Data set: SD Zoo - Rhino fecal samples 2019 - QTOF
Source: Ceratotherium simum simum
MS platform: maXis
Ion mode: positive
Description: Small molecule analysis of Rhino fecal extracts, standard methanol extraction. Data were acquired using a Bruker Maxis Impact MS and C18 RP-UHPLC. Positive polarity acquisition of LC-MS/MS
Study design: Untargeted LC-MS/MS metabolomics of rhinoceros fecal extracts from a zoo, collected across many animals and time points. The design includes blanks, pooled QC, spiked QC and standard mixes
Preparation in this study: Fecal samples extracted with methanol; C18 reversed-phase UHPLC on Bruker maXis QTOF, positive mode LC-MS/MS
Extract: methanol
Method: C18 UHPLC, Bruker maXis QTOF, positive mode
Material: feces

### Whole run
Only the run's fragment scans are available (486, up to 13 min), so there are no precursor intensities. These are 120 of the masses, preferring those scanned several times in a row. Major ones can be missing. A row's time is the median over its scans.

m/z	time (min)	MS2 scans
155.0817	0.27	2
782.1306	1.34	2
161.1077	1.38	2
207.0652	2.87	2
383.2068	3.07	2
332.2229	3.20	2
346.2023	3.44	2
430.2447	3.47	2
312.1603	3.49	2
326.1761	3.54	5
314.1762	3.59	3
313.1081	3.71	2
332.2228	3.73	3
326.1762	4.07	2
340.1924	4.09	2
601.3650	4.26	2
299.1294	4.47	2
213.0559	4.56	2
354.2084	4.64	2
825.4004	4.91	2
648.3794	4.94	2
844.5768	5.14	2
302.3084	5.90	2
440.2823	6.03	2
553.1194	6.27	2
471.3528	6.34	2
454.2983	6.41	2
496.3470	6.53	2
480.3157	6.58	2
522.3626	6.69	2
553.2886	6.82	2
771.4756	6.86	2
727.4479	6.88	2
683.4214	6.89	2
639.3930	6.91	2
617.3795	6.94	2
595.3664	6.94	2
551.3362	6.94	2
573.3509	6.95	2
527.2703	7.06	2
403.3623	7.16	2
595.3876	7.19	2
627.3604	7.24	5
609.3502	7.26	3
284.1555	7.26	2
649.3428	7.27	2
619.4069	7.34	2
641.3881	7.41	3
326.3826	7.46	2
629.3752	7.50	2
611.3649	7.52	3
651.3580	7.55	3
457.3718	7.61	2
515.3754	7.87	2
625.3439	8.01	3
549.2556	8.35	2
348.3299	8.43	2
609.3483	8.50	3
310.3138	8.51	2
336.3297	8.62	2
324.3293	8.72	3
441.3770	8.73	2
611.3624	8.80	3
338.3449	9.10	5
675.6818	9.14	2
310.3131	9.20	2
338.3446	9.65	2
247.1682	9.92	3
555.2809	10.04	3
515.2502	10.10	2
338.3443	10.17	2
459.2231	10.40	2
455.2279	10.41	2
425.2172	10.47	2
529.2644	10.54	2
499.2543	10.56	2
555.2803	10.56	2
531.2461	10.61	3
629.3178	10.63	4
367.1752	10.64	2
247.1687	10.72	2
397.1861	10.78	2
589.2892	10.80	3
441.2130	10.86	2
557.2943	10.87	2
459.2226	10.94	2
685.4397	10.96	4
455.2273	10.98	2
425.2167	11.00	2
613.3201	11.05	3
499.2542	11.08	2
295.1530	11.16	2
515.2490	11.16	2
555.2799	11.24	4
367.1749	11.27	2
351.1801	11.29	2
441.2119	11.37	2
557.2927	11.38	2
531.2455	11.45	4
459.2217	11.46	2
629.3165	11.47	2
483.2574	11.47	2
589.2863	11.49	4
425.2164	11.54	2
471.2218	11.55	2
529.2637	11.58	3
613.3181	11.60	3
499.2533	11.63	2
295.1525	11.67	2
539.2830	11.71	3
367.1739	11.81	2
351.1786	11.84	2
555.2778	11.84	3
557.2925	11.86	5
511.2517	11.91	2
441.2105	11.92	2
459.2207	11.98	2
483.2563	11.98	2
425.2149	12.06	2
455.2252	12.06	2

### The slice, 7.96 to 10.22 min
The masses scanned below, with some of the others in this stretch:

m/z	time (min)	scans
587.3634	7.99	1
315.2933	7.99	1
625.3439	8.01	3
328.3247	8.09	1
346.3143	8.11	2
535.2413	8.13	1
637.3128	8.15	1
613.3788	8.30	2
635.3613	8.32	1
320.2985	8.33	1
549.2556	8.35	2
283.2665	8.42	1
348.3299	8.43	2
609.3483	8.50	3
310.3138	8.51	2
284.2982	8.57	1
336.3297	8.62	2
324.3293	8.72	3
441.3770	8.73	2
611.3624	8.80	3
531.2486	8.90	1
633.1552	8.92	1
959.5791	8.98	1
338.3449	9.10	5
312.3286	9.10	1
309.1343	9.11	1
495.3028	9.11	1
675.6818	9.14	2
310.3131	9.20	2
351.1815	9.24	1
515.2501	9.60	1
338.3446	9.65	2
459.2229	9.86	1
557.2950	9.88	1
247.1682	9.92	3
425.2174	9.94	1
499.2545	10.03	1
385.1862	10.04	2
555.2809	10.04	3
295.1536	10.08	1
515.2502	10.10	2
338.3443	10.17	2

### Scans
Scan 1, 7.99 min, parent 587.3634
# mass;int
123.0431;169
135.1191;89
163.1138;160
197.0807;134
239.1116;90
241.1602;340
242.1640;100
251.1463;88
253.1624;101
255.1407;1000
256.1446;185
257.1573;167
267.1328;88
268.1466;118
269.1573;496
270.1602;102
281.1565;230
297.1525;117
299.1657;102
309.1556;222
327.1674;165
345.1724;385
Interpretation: Fragments with one fitting formula: 163.1138 C11H15O+. No formula scored well. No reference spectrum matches.

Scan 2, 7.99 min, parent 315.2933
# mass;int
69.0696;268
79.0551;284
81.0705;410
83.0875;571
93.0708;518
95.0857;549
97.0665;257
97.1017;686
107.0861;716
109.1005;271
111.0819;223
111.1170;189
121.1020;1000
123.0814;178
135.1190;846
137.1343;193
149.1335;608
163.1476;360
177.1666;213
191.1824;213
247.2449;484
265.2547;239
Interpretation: Fragments with one fitting formula: 111.1170 C8H15+, 111.0819 C7H11O+, 107.0861 C8H11+, 97.1017 C7H13+, 97.0665 C6H9O+, 95.0857 C7H11+, 93.0708 C7H9+, 81.0705 C6H9+, 79.0551 C6H7+, 69.0696 C5H9+. No formula scored well. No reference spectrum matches.

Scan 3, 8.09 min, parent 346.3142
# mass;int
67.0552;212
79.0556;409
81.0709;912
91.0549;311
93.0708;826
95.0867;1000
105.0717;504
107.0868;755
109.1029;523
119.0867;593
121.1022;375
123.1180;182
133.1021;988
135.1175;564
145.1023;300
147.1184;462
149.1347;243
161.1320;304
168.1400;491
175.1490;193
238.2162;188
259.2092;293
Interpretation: Fragments with one fitting formula: 168.1400 C10H18NO+, 147.1184 C11H15+, 145.1023 C11H13+, 135.1175 C10H15+, 133.1021 C10H13+, 123.1180 C9H15+, 121.1022 C9H13+, 119.0867 C9H11+, 109.1029 C8H13+, 107.0868 C8H11+, 95.0867 C7H11+, 93.0708 C7H9+, 91.0549 C7H7+, 81.0709 C6H9+, 79.0556 C6H7+, 67.0552 C5H7+. Commonly read as 91.0549 (benzyl or tropylium), though other structures fit. No formula scored well. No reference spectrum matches.

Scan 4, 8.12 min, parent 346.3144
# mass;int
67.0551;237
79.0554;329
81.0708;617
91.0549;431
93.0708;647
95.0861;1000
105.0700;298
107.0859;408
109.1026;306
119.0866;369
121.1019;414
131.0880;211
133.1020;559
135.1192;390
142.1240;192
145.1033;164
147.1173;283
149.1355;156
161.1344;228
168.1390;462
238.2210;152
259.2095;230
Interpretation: Fragments with one fitting formula: 161.1344 C12H17+, 142.1240 C8H16NO+, 133.1020 C10H13+, 121.1019 C9H13+, 119.0866 C9H11+, 109.1026 C8H13+, 107.0859 C8H11+, 105.0700 C8H9+, 95.0861 C7H11+, 93.0708 C7H9+, 91.0549 C7H7+, 81.0708 C6H9+, 79.0554 C6H7+, 67.0551 C5H7+. Commonly read as 91.0549 (benzyl or tropylium), though other structures fit. Formula candidates: C20H44NOS+ 0.35. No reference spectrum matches.

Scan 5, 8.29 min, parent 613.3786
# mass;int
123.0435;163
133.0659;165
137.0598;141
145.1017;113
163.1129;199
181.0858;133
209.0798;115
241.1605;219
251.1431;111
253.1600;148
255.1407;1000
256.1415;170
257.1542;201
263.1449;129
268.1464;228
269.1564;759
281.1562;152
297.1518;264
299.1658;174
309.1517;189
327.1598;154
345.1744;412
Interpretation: Fragments with one fitting formula: 145.1017 C11H13+. No formula scored well. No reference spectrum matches.

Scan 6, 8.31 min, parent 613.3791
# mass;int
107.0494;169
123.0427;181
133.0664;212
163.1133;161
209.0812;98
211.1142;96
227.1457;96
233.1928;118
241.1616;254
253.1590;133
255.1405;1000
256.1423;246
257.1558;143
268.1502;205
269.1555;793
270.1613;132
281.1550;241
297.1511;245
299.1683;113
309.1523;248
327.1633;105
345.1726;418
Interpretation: Fragments with one fitting formula: 163.1133 C11H15O+. No formula scored well. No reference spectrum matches.

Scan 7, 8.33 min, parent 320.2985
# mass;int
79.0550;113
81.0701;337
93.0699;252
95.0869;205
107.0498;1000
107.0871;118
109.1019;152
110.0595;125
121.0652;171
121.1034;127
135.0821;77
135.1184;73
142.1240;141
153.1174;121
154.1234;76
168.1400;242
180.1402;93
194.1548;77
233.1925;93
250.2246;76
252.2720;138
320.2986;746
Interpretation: Fragments with one fitting formula: 168.1400 C10H18NO+, 142.1240 C8H16NO+, 135.1184 C10H15+, 135.0821 C9H11O+, 109.1019 C8H13+, 107.0871 C8H11+, 95.0869 C7H11+, 93.0699 C7H9+, 81.0701 C6H9+, 79.0550 C6H7+. No formula scored well. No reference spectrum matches.

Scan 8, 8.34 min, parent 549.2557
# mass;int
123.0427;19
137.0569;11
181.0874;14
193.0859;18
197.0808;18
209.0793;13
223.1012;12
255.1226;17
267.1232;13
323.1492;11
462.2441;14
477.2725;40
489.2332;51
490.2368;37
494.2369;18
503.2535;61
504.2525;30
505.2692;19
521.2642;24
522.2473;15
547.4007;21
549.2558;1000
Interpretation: Neutral losses: HCN to 522.2473, CO to 521.2642, CO2 to 505.2692, CH2O2 to 503.2535. No formula scored well. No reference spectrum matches.

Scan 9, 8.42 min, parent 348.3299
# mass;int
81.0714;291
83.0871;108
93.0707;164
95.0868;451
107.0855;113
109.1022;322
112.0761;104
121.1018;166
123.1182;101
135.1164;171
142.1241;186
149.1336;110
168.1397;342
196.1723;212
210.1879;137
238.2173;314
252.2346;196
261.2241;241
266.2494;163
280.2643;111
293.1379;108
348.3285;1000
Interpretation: Ion formula probably C23H42NO+.
Fragment ions:
  348.3285 C23H42NO+ precursor
  280.2643 C18H34NO+ (C5H8 lost)
  266.2494 C17H32NO+ (C6H10 lost)
  261.2241 C18H29O+ (C5H13N lost)
  252.2346 C16H30NO+ (C7H12 lost)
  238.2173 C15H28NO+
  168.1397 C10H18NO+
  149.1336 C11H17+
  142.1241 C8H16NO+
  135.1164 C10H15+
  123.1182 C9H15+
  121.1018 C9H13+
  112.0761 C6H10NO+
  109.1022 C8H13+
  107.0855 C8H11+
  95.0868 C7H11+
  93.0707 C7H9+
  83.0871 C6H11+
  81.0714 C6H9+

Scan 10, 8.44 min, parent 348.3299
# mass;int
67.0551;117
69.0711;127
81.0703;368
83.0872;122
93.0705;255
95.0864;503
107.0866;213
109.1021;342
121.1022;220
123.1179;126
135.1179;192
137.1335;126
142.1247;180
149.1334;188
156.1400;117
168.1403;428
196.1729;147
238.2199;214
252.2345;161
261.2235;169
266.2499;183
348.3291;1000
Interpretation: Ion formula probably C23H42NO+.
Fragment ions:
  348.3291 C23H42NO+ precursor
  266.2499 C17H32NO+ (C6H10 lost)
  261.2235 C18H29O+ (C5H13N lost)
  252.2345 C16H30NO+ (C7H12 lost)
  168.1403 C10H18NO+
  156.1400 C9H18NO+
  149.1334 C11H17+
  137.1335 C10H17+
  135.1179 C10H15+
  123.1179 C9H15+
  121.1022 C9H13+
  109.1021 C8H13+
  107.0866 C8H11+
  95.0864 C7H11+
  93.0705 C7H9+
  83.0872 C6H11+
  81.0703 C6H9+
  69.0711 C5H9+
  67.0551 C5H7+

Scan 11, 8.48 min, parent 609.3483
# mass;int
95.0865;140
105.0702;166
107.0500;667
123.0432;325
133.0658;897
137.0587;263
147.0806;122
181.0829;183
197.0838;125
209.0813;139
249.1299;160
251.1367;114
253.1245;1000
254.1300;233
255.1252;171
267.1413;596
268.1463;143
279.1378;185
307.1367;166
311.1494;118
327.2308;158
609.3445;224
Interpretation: Fragments with one fitting formula: 105.0702 C8H9+, 95.0865 C7H11+. No formula scored well. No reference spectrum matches.

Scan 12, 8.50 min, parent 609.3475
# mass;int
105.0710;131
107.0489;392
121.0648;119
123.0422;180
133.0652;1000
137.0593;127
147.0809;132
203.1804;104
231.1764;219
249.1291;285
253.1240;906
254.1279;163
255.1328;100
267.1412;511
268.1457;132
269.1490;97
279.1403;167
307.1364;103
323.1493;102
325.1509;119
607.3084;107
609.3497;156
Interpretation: Fragments with one fitting formula: 105.0710 C8H9+. No formula scored well. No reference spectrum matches.

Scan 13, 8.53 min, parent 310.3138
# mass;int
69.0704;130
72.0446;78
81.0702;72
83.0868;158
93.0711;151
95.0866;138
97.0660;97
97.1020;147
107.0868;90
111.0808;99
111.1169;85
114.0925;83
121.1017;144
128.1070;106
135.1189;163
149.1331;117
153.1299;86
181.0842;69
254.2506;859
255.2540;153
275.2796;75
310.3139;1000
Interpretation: Neutral losses: C4H8 to 254.2506. Fragments with one fitting formula: 114.0925 C6H12NO+, 107.0868 C8H11+, 97.1020 C7H13+, 97.0660 C6H9O+, 95.0866 C7H11+, 93.0711 C7H9+, 83.0868 C6H11+, 81.0702 C6H9+, 72.0446 C3H6NO+, 69.0704 C5H9+. No formula scored well. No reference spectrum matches.

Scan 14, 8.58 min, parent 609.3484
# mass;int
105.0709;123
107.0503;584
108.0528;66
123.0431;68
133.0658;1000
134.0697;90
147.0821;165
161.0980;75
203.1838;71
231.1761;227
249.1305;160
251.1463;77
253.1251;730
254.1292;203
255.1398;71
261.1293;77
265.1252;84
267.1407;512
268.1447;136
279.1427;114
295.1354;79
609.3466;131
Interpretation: Fragments with one fitting formula: 107.0503 C7H7O+, 105.0709 C8H9+. No formula scored well. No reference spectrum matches.

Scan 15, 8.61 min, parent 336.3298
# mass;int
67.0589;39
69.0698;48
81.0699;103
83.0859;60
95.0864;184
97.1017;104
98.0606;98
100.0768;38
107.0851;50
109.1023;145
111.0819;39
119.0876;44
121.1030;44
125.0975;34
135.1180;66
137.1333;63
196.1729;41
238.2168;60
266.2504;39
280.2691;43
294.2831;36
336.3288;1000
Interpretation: Ion formula probably C22H42NO+.
Fragment ions:
  336.3288 C22H42NO+ precursor
  266.2504 C17H32NO+ (C5H10 lost)
  238.2168 C15H28NO+ (C7H14 lost)
  137.1333 C10H17+
  135.1180 C10H15+
  125.0975 C8H13O+
  121.1030 C9H13+
  111.0819 C7H11O+
  109.1023 C8H13+
  107.0851 C8H11+
  100.0768 C5H10NO+
  98.0606 C5H8NO+
  97.1017 C7H13+
  95.0864 C7H11+
  83.0859 C6H11+
  81.0699 C6H9+
  69.0698 C5H9+

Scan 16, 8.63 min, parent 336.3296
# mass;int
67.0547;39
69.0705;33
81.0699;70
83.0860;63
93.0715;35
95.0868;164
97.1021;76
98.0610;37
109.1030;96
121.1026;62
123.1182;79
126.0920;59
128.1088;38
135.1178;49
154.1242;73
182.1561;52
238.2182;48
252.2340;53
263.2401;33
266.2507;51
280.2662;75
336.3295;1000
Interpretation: Ion formula probably C22H42NO+.
Fragment ions:
  336.3295 C22H42NO+ precursor
  280.2662 C18H34NO+ (C4H8 lost)
  266.2507 C17H32NO+ (C5H10 lost)
  263.2401 C18H31O+ (C4H11N lost)
  252.2340 C16H30NO+ (C6H12 lost)
  238.2182 C15H28NO+ (C7H14 lost)
  182.1561 C11H20NO+
  154.1242 C9H16NO+
  135.1178 C10H15+
  128.1088 C7H14NO+
  126.0920 C7H12NO+
  123.1182 C9H15+
  121.1026 C9H13+
  98.0610 C5H8NO+
  97.1021 C7H13+
  95.0868 C7H11+
  93.0715 C7H9+
  83.0860 C6H11+
  81.0699 C6H9+
  69.0705 C5H9+
  67.0547 C5H7+

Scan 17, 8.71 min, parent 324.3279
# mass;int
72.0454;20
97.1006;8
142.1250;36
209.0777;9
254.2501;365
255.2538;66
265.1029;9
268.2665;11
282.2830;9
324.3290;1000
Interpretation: Ion formula probably C21H42NO+.
Fragment ions:
  324.3290 C21H42NO+ precursor
  254.2501 C16H32NO+ (C5H10 lost)
  72.0454 C3H6NO+

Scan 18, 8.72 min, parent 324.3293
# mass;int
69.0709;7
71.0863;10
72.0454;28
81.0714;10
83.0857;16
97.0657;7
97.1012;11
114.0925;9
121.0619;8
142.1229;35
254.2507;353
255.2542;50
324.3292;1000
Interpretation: Ion formula probably C21H42NO+.
Fragment ions:
  324.3292 C21H42NO+ precursor
  254.2507 C16H32NO+ (C5H10 lost)
  142.1229 C8H16NO+
  83.0857 C6H11+
  72.0454 C3H6NO+

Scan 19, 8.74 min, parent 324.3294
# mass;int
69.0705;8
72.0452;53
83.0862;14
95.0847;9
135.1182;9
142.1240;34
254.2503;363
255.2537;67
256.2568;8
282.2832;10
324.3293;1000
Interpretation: Ion formula probably C21H42NO+.
Fragment ions:
  324.3293 C21H42NO+ precursor
  254.2503 C16H32NO+ (C5H10 lost)
  142.1240 C8H16NO+
  72.0452 C3H6NO+

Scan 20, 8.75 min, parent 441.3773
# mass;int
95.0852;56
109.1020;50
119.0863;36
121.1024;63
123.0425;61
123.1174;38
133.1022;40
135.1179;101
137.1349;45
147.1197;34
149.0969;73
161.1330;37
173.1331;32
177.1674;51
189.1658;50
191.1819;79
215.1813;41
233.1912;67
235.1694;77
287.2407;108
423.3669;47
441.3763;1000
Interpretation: [M+H]+ of C30H48O2, probably 11-oxo-alpha-amyrin, CC1CCC2(C)CCC3(C)C(=CC(=O)C4C5(C)CCC(O)C(C)(C)C5CCC43C)C2C1C. Class: Prenol lipids.
Structure candidates for C30H48O2 [M+H]+, most likely first:
  11-oxo-alpha-amyrin, CC1CCC2(C)CCC3(C)C(=CC(=O)C4C5(C)CCC(O)C(C)(C)C5CCC43C)C2C1C: 70%
  11-oxo-beta-amyrin, CC1(C)CCC2(C)CCC3(C)C(=CC(=O)C4C5(C)CCC(O)C(C)(C)C5CCC43C)C2C1: 16%
  not listed: 14%
Fragment ions:
  441.3763 C30H49O2+ precursor
  423.3669 C30H47O+ (H2O lost)
  235.1694 C15H23O2+
  233.1912 C16H25O+
  215.1813 C16H23+
  189.1658 C14H21+
  173.1331 C13H17+
  161.1330 C12H17+
  149.0969 C10H13O+
  135.1179 C10H15+
  133.1022 C10H13+
  123.1174 C9H15+
  121.1024 C9H13+
  119.0863 C9H11+
  109.1020 C8H13+
  95.0852 C7H11+

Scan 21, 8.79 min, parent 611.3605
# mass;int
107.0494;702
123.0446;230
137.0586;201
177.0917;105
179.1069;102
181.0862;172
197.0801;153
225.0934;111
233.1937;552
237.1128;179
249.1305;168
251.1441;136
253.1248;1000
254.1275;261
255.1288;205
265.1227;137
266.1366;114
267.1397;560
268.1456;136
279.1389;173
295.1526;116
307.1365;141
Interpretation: No formula scored well. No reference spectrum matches.

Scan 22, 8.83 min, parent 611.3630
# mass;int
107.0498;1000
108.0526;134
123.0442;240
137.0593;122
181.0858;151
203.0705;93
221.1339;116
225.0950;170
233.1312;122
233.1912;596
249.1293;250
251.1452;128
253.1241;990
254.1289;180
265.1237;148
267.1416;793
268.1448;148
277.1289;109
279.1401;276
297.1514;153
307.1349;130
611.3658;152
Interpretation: No formula scored well. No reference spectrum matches.

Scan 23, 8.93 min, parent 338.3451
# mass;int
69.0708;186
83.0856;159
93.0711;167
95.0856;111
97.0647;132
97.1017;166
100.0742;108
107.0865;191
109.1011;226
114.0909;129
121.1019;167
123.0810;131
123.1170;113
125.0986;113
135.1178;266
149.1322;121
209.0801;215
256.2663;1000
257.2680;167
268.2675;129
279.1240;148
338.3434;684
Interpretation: Fragments with one fitting formula: 135.1178 C10H15+, 123.1170 C9H15+, 121.1019 C9H13+, 107.0865 C8H11+, 97.1017 C7H13+, 95.0856 C7H11+, 93.0711 C7H9+, 83.0856 C6H11+, 69.0708 C5H9+. No formula scored well. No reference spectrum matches.

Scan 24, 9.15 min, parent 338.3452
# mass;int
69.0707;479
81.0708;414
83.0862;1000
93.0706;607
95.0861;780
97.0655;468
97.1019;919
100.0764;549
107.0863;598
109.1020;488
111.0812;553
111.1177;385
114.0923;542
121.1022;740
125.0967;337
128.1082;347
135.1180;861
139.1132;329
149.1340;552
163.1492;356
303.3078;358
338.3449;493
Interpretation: Ion C22H44NO+, likely [M+H]+ of C22H43NO; structure open. Class: Fatty Acyls.
Fragment ions:
  338.3449 C22H44NO+ precursor
  303.3078 C22H39+ (H2O + NH3 lost)
  163.1492 C12H19+
  149.1340 C11H17+
  139.1132 C9H15O+
  135.1180 C10H15+
  128.1082 C7H14NO+
  125.0967 C8H13O+
  121.1022 C9H13+
  114.0923 C6H12NO+
  111.1177 C8H15+
  111.0812 C7H11O+
  109.1020 C8H13+
  107.0863 C8H11+
  100.0764 C5H10NO+
  97.1019 C7H13+
  97.0655 C6H9O+
  95.0861 C7H11+
  93.0706 C7H9+
  83.0862 C6H11+
  81.0708 C6H9+
  69.0707 C5H9+

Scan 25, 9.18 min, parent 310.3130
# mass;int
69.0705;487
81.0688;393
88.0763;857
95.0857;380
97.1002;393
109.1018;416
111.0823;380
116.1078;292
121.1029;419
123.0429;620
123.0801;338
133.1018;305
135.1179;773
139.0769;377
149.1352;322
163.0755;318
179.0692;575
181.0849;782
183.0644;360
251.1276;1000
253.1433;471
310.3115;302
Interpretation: Ion formula probably C20H40NO+. A better scan would help confirm this.

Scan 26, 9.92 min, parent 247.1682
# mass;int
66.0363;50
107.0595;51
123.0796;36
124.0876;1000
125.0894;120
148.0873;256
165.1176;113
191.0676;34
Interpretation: Ion formula probably C12H19N6+.
Fragment ions:
  148.0873 C8H10N3+ (C4H9N3 lost)
  124.0876 C6H10N3+
  107.0595 C6H7N2+

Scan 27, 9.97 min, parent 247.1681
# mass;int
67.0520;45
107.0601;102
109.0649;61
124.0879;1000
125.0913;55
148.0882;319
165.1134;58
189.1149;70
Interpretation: Ion formula probably C12H19N6+.
Fragment ions:
  189.1149 C10H13N4+ (C2H6N2 lost)
  165.1134 C8H13N4+ (C4H6N2 lost)
  148.0882 C8H10N3+ (C4H9N3 lost)
  124.0879 C6H10N3+
  107.0601 C6H7N2+

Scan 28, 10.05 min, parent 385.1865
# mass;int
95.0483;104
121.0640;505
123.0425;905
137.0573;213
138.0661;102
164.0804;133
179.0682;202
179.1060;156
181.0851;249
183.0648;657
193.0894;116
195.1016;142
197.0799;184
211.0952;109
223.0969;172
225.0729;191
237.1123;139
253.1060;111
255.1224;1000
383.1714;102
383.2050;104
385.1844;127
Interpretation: Probably not a sample metabolite as such: calcium adduct ion, CaC17H33N2O3S+.

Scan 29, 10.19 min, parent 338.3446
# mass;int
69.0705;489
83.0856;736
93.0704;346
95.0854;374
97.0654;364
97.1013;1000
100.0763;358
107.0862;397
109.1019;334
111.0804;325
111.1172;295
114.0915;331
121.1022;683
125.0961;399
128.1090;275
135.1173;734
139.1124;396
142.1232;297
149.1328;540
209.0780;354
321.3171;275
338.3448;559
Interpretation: Ion C22H44NO+, likely [M+H]+ of C22H43NO; structure open.
Fragment ions:
  338.3448 C22H44NO+ precursor
  321.3171 C22H41O+ (NH3 lost)
  149.1328 C11H17+
  142.1232 C8H16NO+
  139.1124 C9H15O+
  135.1173 C10H15+
  125.0961 C8H13O+
  121.1022 C9H13+
  114.0915 C6H12NO+
  111.1172 C8H15+
  111.0804 C7H11O+
  109.1019 C8H13+
  107.0862 C8H11+
  100.0763 C5H10NO+
  97.1013 C7H13+
  97.0654 C6H9O+
  95.0854 C7H11+
  93.0704 C7H9+
  83.0856 C6H11+
  69.0705 C5H9+

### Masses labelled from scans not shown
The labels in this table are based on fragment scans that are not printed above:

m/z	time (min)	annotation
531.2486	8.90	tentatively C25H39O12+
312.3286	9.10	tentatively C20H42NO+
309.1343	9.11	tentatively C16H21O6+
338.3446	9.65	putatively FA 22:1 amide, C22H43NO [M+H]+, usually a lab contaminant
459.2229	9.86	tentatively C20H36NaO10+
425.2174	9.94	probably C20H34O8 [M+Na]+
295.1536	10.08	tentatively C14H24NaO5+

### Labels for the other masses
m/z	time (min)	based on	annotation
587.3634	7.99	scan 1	not assigned
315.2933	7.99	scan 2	not assigned
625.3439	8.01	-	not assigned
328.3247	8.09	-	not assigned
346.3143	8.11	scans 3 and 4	not assigned
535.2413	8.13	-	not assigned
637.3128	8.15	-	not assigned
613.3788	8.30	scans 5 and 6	not assigned
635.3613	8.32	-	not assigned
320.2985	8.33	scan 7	not assigned
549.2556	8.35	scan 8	not assigned
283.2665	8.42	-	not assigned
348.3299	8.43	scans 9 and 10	tentatively C23H42NO+
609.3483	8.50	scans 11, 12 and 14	not assigned
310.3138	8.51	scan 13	not assigned
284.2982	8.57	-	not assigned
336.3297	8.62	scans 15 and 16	tentatively C22H42NO+
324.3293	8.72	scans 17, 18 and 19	tentatively C21H42NO+
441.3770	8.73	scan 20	likely 11-oxo-alpha-amyrin, C30H48O2 [M+H]+
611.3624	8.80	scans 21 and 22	not assigned
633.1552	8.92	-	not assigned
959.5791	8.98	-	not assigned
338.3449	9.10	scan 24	probably C22H43NO [M+H]+
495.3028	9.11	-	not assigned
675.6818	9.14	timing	probably [2M+H]+ of the molecule that gives 338.3449 (C22H43NO)
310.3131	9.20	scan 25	tentatively C20H40NO+
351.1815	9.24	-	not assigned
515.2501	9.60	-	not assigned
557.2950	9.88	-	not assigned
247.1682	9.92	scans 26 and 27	tentatively C12H19N6+
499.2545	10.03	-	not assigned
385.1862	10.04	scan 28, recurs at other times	probably a calcium adduct ion (perhaps background, or a peak's tail)
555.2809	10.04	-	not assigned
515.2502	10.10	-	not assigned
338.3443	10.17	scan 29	probably C22H43NO [M+H]+

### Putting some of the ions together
- At 9.10 min, 2 masses probably come from one molecule, C22H43NO: 338.3449 [M+H]+ and 675.6818 [2M+H]+.